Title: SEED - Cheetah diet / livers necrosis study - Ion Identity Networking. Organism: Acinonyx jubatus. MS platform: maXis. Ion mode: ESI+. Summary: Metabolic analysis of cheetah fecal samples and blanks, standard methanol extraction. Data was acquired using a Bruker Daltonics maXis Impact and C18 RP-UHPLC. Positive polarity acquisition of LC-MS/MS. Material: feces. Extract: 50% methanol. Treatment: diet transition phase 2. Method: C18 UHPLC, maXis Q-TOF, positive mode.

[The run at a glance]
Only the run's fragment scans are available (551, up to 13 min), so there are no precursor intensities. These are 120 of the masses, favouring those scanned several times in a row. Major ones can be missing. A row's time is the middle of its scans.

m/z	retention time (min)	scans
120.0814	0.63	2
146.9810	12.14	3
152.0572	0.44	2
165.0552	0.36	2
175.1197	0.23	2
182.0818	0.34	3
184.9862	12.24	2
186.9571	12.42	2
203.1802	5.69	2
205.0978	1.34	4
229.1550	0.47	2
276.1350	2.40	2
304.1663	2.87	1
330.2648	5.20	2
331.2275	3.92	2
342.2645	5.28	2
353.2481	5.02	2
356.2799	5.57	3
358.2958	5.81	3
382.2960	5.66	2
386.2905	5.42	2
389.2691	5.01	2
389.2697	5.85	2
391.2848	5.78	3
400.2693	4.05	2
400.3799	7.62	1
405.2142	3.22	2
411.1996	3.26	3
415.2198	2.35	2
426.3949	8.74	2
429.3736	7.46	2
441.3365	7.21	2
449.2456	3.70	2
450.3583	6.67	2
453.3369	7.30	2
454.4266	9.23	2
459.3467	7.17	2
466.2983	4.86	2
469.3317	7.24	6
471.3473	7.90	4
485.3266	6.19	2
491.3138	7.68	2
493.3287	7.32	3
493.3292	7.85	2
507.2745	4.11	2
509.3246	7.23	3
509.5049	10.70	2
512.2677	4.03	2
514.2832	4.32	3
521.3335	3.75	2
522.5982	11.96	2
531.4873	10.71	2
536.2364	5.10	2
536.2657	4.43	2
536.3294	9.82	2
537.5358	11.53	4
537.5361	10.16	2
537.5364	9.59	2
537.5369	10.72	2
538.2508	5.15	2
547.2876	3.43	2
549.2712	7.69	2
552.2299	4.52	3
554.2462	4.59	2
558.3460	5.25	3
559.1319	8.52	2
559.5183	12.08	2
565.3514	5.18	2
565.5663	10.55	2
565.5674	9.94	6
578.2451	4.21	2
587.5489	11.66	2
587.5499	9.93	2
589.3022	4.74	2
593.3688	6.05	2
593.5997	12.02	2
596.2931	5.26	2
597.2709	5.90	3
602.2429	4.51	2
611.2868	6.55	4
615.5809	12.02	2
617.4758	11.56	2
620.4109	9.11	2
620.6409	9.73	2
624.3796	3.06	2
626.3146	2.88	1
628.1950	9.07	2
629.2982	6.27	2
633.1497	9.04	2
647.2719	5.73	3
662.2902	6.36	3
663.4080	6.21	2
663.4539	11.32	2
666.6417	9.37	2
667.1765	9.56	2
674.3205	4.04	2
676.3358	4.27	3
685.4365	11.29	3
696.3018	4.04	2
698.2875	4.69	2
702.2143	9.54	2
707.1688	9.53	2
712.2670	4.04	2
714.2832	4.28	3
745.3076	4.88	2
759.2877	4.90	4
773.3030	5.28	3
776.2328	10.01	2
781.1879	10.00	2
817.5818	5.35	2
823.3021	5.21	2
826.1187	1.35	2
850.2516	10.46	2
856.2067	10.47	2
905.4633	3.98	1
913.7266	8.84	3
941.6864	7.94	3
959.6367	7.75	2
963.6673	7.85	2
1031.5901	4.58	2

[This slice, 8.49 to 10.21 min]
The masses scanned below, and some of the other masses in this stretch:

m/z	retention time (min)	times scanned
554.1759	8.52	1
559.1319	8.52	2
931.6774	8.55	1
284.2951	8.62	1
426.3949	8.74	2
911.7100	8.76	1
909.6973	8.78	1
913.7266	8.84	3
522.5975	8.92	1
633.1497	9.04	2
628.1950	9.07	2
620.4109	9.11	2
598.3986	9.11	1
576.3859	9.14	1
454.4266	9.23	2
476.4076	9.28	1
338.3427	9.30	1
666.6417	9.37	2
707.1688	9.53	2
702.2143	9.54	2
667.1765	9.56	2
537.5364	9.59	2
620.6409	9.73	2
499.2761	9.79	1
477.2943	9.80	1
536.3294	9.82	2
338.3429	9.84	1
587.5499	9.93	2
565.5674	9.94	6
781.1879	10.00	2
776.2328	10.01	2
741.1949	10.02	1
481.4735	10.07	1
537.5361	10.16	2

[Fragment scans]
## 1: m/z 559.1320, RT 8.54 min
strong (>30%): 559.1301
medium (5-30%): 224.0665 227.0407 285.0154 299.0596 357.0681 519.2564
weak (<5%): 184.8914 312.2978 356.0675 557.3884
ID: Likely siloxane background ion. A better scan would help confirm this.

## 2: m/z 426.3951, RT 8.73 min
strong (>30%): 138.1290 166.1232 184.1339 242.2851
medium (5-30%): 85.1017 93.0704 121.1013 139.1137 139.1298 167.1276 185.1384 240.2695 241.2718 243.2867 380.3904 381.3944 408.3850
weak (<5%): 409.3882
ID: C26H52NO3+; most likely C26H51NO3 as [M+H]+. No structure assigned. Class: Fatty Acyls.
Ranked candidates for C26H51NO3 [M+H]+: CCCCCCCCCCCCCCCCNC(=O)CCCCCCCCC(=O)O (in silico), p=0.18 | something else, p=0.82
Assigned peaks: 85.1017 = C6H13+ | 93.0704 = C7H9+ | 121.1013 = C9H13+ | 138.1290 = C9H16N+ | 166.1232 = C10H16NO+ | 184.1339 = C10H18NO2+ | 240.2695 = C16H34N+ | 242.2851 = C16H36N+ | 380.3904 = C25H50NO+ (loss of CH2O2) | 408.3850 = C26H50NO2+ (loss of H2O)

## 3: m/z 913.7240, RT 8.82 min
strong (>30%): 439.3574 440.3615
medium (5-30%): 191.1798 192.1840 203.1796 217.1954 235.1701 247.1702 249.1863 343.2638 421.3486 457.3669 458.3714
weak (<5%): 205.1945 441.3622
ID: Composition C60H97O6+; not identified further.
Assigned peaks: 191.1798 = C14H23+ | 203.1796 = C15H23+ | 217.1954 = C16H25+ | 235.1701 = C15H23O2+ | 247.1702 = C16H23O2+ | 249.1863 = C16H25O2+ | 343.2638 = C23H35O2+ | 421.3486 = C30H45O+ | 439.3574 = C30H47O2+ | 457.3669 = C30H49O3+

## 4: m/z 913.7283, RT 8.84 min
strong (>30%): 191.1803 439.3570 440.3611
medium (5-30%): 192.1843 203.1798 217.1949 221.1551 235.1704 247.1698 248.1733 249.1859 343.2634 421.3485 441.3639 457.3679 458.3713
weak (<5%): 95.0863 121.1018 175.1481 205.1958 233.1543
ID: Composition C60H97O6+; not identified further.
Assigned peaks: 95.0863 = C7H11+ | 121.1018 = C9H13+ | 175.1481 = C13H19+ | 191.1803 = C14H23+ | 203.1798 = C15H23+ | 205.1958 = C15H25+ | 217.1949 = C16H25+ | 221.1551 = C14H21O2+ | 233.1543 = C15H21O2+ | 235.1704 = C15H23O2+ | 247.1698 = C16H23O2+ | 249.1859 = C16H25O2+ | 343.2634 = C23H35O2+ | 421.3485 = C30H45O+ | 439.3570 = C30H47O2+ | 457.3679 = C30H49O3+

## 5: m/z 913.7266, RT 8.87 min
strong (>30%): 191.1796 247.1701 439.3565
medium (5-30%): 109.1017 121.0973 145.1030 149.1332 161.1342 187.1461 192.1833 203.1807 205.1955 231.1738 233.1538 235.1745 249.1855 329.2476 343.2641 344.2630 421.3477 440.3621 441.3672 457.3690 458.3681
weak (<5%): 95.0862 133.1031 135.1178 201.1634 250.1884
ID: Composition C60H97O6+; not identified further.
Assigned peaks: 95.0862 = C7H11+ | 109.1017 = C8H13+ | 135.1178 = C10H15+ | 149.1332 = C11H17+ | 191.1796 = C14H23+ | 201.1634 = C15H21+ | 203.1807 = C15H23+ | 205.1955 = C15H25+ | 233.1538 = C15H21O2+ | 247.1701 = C16H23O2+ | 249.1855 = C16H25O2+ | 329.2476 = C22H33O2+ | 343.2641 = C23H35O2+ | 421.3477 = C30H45O+ | 439.3565 = C30H47O2+ | 457.3690 = C30H49O3+

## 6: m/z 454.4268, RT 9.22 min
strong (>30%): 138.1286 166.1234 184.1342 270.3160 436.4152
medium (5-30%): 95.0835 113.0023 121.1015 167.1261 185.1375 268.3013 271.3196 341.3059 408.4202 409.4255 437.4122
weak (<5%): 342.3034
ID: Tentatively 10-(octadecylamino)-10-oxodecanoic acid, CCCCCCCCCCCCCCCCCCNC(=O)CCCCCCCCC(=O)O or a related isomer (C28H55NO3, [M+H]+).
Assigned peaks: 121.1015 = C9H13+ | 138.1286 = C9H16N+ | 166.1234 = C10H16NO+ | 184.1342 = C10H18NO2+ | 268.3013 = C18H38N+ | 270.3160 = C18H40N+ | 341.3059 = C21H41O3+ | 342.3034 = C20H40NO3+ | 408.4202 = C27H54NO+ (loss of CH2O2) | 436.4152 = C28H54NO2+ (loss of H2O)

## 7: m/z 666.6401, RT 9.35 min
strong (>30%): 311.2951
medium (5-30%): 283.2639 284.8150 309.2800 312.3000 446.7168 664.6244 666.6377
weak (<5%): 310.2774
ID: Best ion formula, uncertain: C42H84NO4+.
Assigned peaks: 283.2639 = C18H35O2+ | 309.2800 = C20H37O2+ | 311.2951 = C20H39O2+ | 666.6377 = precursor

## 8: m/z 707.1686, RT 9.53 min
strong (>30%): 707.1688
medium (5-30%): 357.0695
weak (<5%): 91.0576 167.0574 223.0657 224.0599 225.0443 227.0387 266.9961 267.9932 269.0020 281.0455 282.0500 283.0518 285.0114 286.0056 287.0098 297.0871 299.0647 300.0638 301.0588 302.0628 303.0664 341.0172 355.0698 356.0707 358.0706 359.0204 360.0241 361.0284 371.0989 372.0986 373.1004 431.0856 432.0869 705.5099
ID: Likely siloxane background ion. A better scan would help confirm this.

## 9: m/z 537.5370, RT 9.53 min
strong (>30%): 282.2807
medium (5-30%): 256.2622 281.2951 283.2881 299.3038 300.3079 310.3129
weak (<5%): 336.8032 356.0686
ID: Tentatively N-[2-(hexadecanoylamino)ethyl]hexadecanamide, CCCCCCCCCCCCCCCC(=O)NCCNC(=O)CCCCCCCCCCCCCCC or a related isomer (C34H68N2O2, [M+H]+). Class: Fatty Acyls.
Assigned peaks: 281.2951 = C18H37N2+ | 282.2807 = C18H36NO+ | 310.3129 = C20H40NO+

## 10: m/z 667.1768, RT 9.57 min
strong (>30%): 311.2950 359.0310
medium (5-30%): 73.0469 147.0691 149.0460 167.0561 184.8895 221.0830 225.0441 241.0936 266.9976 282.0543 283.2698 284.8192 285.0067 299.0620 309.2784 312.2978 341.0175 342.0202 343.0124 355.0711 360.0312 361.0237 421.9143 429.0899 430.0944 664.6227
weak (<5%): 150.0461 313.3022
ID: Likely siloxane background ion.

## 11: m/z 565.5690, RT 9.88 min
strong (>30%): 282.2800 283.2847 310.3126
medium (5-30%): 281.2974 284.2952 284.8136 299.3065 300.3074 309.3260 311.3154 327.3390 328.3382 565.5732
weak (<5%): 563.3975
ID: [M+H]+ of C36H72N2O2; probably N-[2-(hexadecanoylamino)ethyl]octadecanamide, CCCCCCCCCCCCCCCCCC(=O)NCCNC(=O)CCCCCCCCCCCCCCC or a near isomer.
Assigned peaks: 281.2974 = C18H37N2+ | 282.2800 = C18H36NO+ | 284.2952 = C18H38NO+ | 299.3065 = C18H39N2O+ | 309.3260 = C20H41N2+ | 310.3126 = C20H40NO+ | 327.3390 = C20H43N2O+ | 565.5732 = precursor

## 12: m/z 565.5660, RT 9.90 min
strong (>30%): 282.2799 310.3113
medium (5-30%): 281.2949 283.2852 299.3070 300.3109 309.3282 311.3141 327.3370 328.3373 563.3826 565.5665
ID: [M+H]+ of C36H72N2O2; probably N-[2-(hexadecanoylamino)ethyl]octadecanamide, CCCCCCCCCCCCCCCCCC(=O)NCCNC(=O)CCCCCCCCCCCCCCC or a near isomer. Class: Fatty Acyls.
Assigned peaks: 281.2949 = C18H37N2+ | 282.2799 = C18H36NO+ | 299.3070 = C18H39N2O+ | 309.3282 = C20H41N2+ | 310.3113 = C20H40NO+ | 327.3370 = C20H43N2O+ | 565.5665 = precursor

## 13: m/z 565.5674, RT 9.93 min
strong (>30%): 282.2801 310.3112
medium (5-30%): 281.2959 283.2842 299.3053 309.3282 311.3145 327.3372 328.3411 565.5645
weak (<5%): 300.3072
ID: [M+H]+ of C36H72N2O2; probably N-[2-(hexadecanoylamino)ethyl]octadecanamide, CCCCCCCCCCCCCCCCCC(=O)NCCNC(=O)CCCCCCCCCCCCCCC or a near isomer. Class: Fatty Acyls.
Assigned peaks: 281.2959 = C18H37N2+ | 282.2801 = C18H36NO+ | 299.3053 = C18H39N2O+ | 309.3282 = C20H41N2+ | 310.3112 = C20H40NO+ | 327.3372 = C20H43N2O+ | 565.5645 = precursor

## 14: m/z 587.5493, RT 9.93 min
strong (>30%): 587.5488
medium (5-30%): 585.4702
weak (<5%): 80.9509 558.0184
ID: Appears at about the same time as scan 11, and together they fit one molecule, C36H72N2O2, as [M+H]+ there and [M+Na]+ here. The ion is then C36H72N2NaO2+.

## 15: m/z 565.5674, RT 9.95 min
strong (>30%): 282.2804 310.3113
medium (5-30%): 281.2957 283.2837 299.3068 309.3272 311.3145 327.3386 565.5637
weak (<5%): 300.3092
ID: [M+H]+ of C36H72N2O2; probably N-[2-(hexadecanoylamino)ethyl]octadecanamide, CCCCCCCCCCCCCCCCCC(=O)NCCNC(=O)CCCCCCCCCCCCCCC or a near isomer.
Assigned peaks: 281.2957 = C18H37N2+ | 282.2804 = C18H36NO+ | 299.3068 = C18H39N2O+ | 309.3272 = C20H41N2+ | 310.3113 = C20H40NO+ | 327.3386 = C20H43N2O+ | 565.5637 = precursor

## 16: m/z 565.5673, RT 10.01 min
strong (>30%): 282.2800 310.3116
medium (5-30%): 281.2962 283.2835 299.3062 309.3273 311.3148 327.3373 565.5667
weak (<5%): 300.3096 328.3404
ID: [M+H]+ of C36H72N2O2; probably N-[2-(hexadecanoylamino)ethyl]octadecanamide, CCCCCCCCCCCCCCCCCC(=O)NCCNC(=O)CCCCCCCCCCCCCCC or a near isomer.
Assigned peaks: 281.2962 = C18H37N2+ | 282.2800 = C18H36NO+ | 299.3062 = C18H39N2O+ | 309.3273 = C20H41N2+ | 310.3116 = C20H40NO+ | 327.3373 = C20H43N2O+ | 565.5667 = precursor

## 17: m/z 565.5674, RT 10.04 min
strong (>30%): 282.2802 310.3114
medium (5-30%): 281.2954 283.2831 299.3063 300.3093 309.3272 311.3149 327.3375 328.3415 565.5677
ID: [M+H]+ of C36H72N2O2; probably N-[2-(hexadecanoylamino)ethyl]octadecanamide, CCCCCCCCCCCCCCCCCC(=O)NCCNC(=O)CCCCCCCCCCCCCCC or a near isomer. Class: Fatty Acyls.
Assigned peaks: 281.2954 = C18H37N2+ | 282.2802 = C18H36NO+ | 299.3063 = C18H39N2O+ | 309.3272 = C20H41N2+ | 310.3114 = C20H40NO+ | 327.3375 = C20H43N2O+ | 565.5677 = precursor

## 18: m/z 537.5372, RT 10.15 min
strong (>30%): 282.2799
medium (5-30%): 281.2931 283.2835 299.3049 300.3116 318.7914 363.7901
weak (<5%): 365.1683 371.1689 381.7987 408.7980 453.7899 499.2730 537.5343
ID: Tentatively N-[2-(hexadecanoylamino)ethyl]hexadecanamide, CCCCCCCCCCCCCCCC(=O)NCCNC(=O)CCCCCCCCCCCCCCC or a related isomer (C34H68N2O2, [M+H]+). A better scan would help confirm this.
Assigned peaks: 282.2799 = C18H36NO+ | 537.5343 = precursor

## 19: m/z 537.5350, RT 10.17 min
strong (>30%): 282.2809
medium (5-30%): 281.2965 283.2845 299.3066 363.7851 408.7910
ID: Tentatively N-[2-(hexadecanoylamino)ethyl]hexadecanamide, CCCCCCCCCCCCCCCC(=O)NCCNC(=O)CCCCCCCCCCCCCCC or a related isomer (C34H68N2O2, [M+H]+).
Assigned peaks: 281.2965 = C18H37N2+ | 282.2809 = C18H36NO+ | 299.3066 = C18H39N2O+

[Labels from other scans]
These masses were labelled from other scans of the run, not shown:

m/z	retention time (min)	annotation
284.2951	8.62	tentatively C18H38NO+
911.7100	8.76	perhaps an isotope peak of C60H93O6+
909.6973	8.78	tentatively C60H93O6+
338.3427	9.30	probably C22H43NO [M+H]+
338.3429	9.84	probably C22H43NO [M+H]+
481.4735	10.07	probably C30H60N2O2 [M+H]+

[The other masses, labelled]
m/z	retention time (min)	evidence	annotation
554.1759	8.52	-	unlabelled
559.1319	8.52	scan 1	probably a siloxane background ion
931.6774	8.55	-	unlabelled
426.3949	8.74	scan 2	probably C26H51NO3 [M+H]+
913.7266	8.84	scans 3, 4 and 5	C60H97O6+
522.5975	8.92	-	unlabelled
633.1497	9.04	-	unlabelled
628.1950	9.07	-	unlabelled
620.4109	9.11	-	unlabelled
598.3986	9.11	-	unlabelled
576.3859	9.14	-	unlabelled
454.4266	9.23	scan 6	tentatively 10-(octadecylamino)-10-oxodecanoic acid or an isomer, C28H55NO3 [M+H]+, usually a lab contaminant
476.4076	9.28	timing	probably [M+Na]+ of the molecule that gives 454.4266 (tentatively 10-(octadecylamino)-10-oxodecanoic acid or an isomer), usually a lab contaminant
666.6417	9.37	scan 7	tentatively C42H84NO4+
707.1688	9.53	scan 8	probably a siloxane background ion
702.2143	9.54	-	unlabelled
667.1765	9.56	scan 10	probably a siloxane background ion
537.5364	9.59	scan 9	tentatively N-[2-(hexadecanoylamino)ethyl]hexadecanamide or an isomer, C34H68N2O2 [M+H]+, usually a lab contaminant
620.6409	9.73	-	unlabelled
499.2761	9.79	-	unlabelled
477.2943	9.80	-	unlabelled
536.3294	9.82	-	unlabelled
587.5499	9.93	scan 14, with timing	probably [M+Na]+ of the molecule that gives 565.5674 (likely N-[2-(hexadecanoylamino)ethyl]octadecanamide or an isomer), usually a lab contaminant
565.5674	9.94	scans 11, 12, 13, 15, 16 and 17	likely N-[2-(hexadecanoylamino)ethyl]octadecanamide or an isomer, C36H72N2O2 [M+H]+, usually a lab contaminant
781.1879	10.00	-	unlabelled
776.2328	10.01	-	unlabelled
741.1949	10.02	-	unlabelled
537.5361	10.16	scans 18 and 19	tentatively N-[2-(hexadecanoylamino)ethyl]hexadecanamide or an isomer, C34H68N2O2 [M+H]+, usually a lab contaminant

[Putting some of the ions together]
- At 9.23 min, 2 masses probably come from one molecule, tentatively 10-(octadecylamino)-10-oxodecanoic acid or an isomer (C28H55NO3), usually a lab contaminant: 454.4266 [M+H]+ and 476.4076 [M+Na]+.
- At 9.94 min, 2 masses probably come from one molecule, likely N-[2-(hexadecanoylamino)ethyl]octadecanamide or an isomer (C36H72N2O2), usually a lab contaminant: 565.5674 [M+H]+ and 587.5499 [M+Na]+.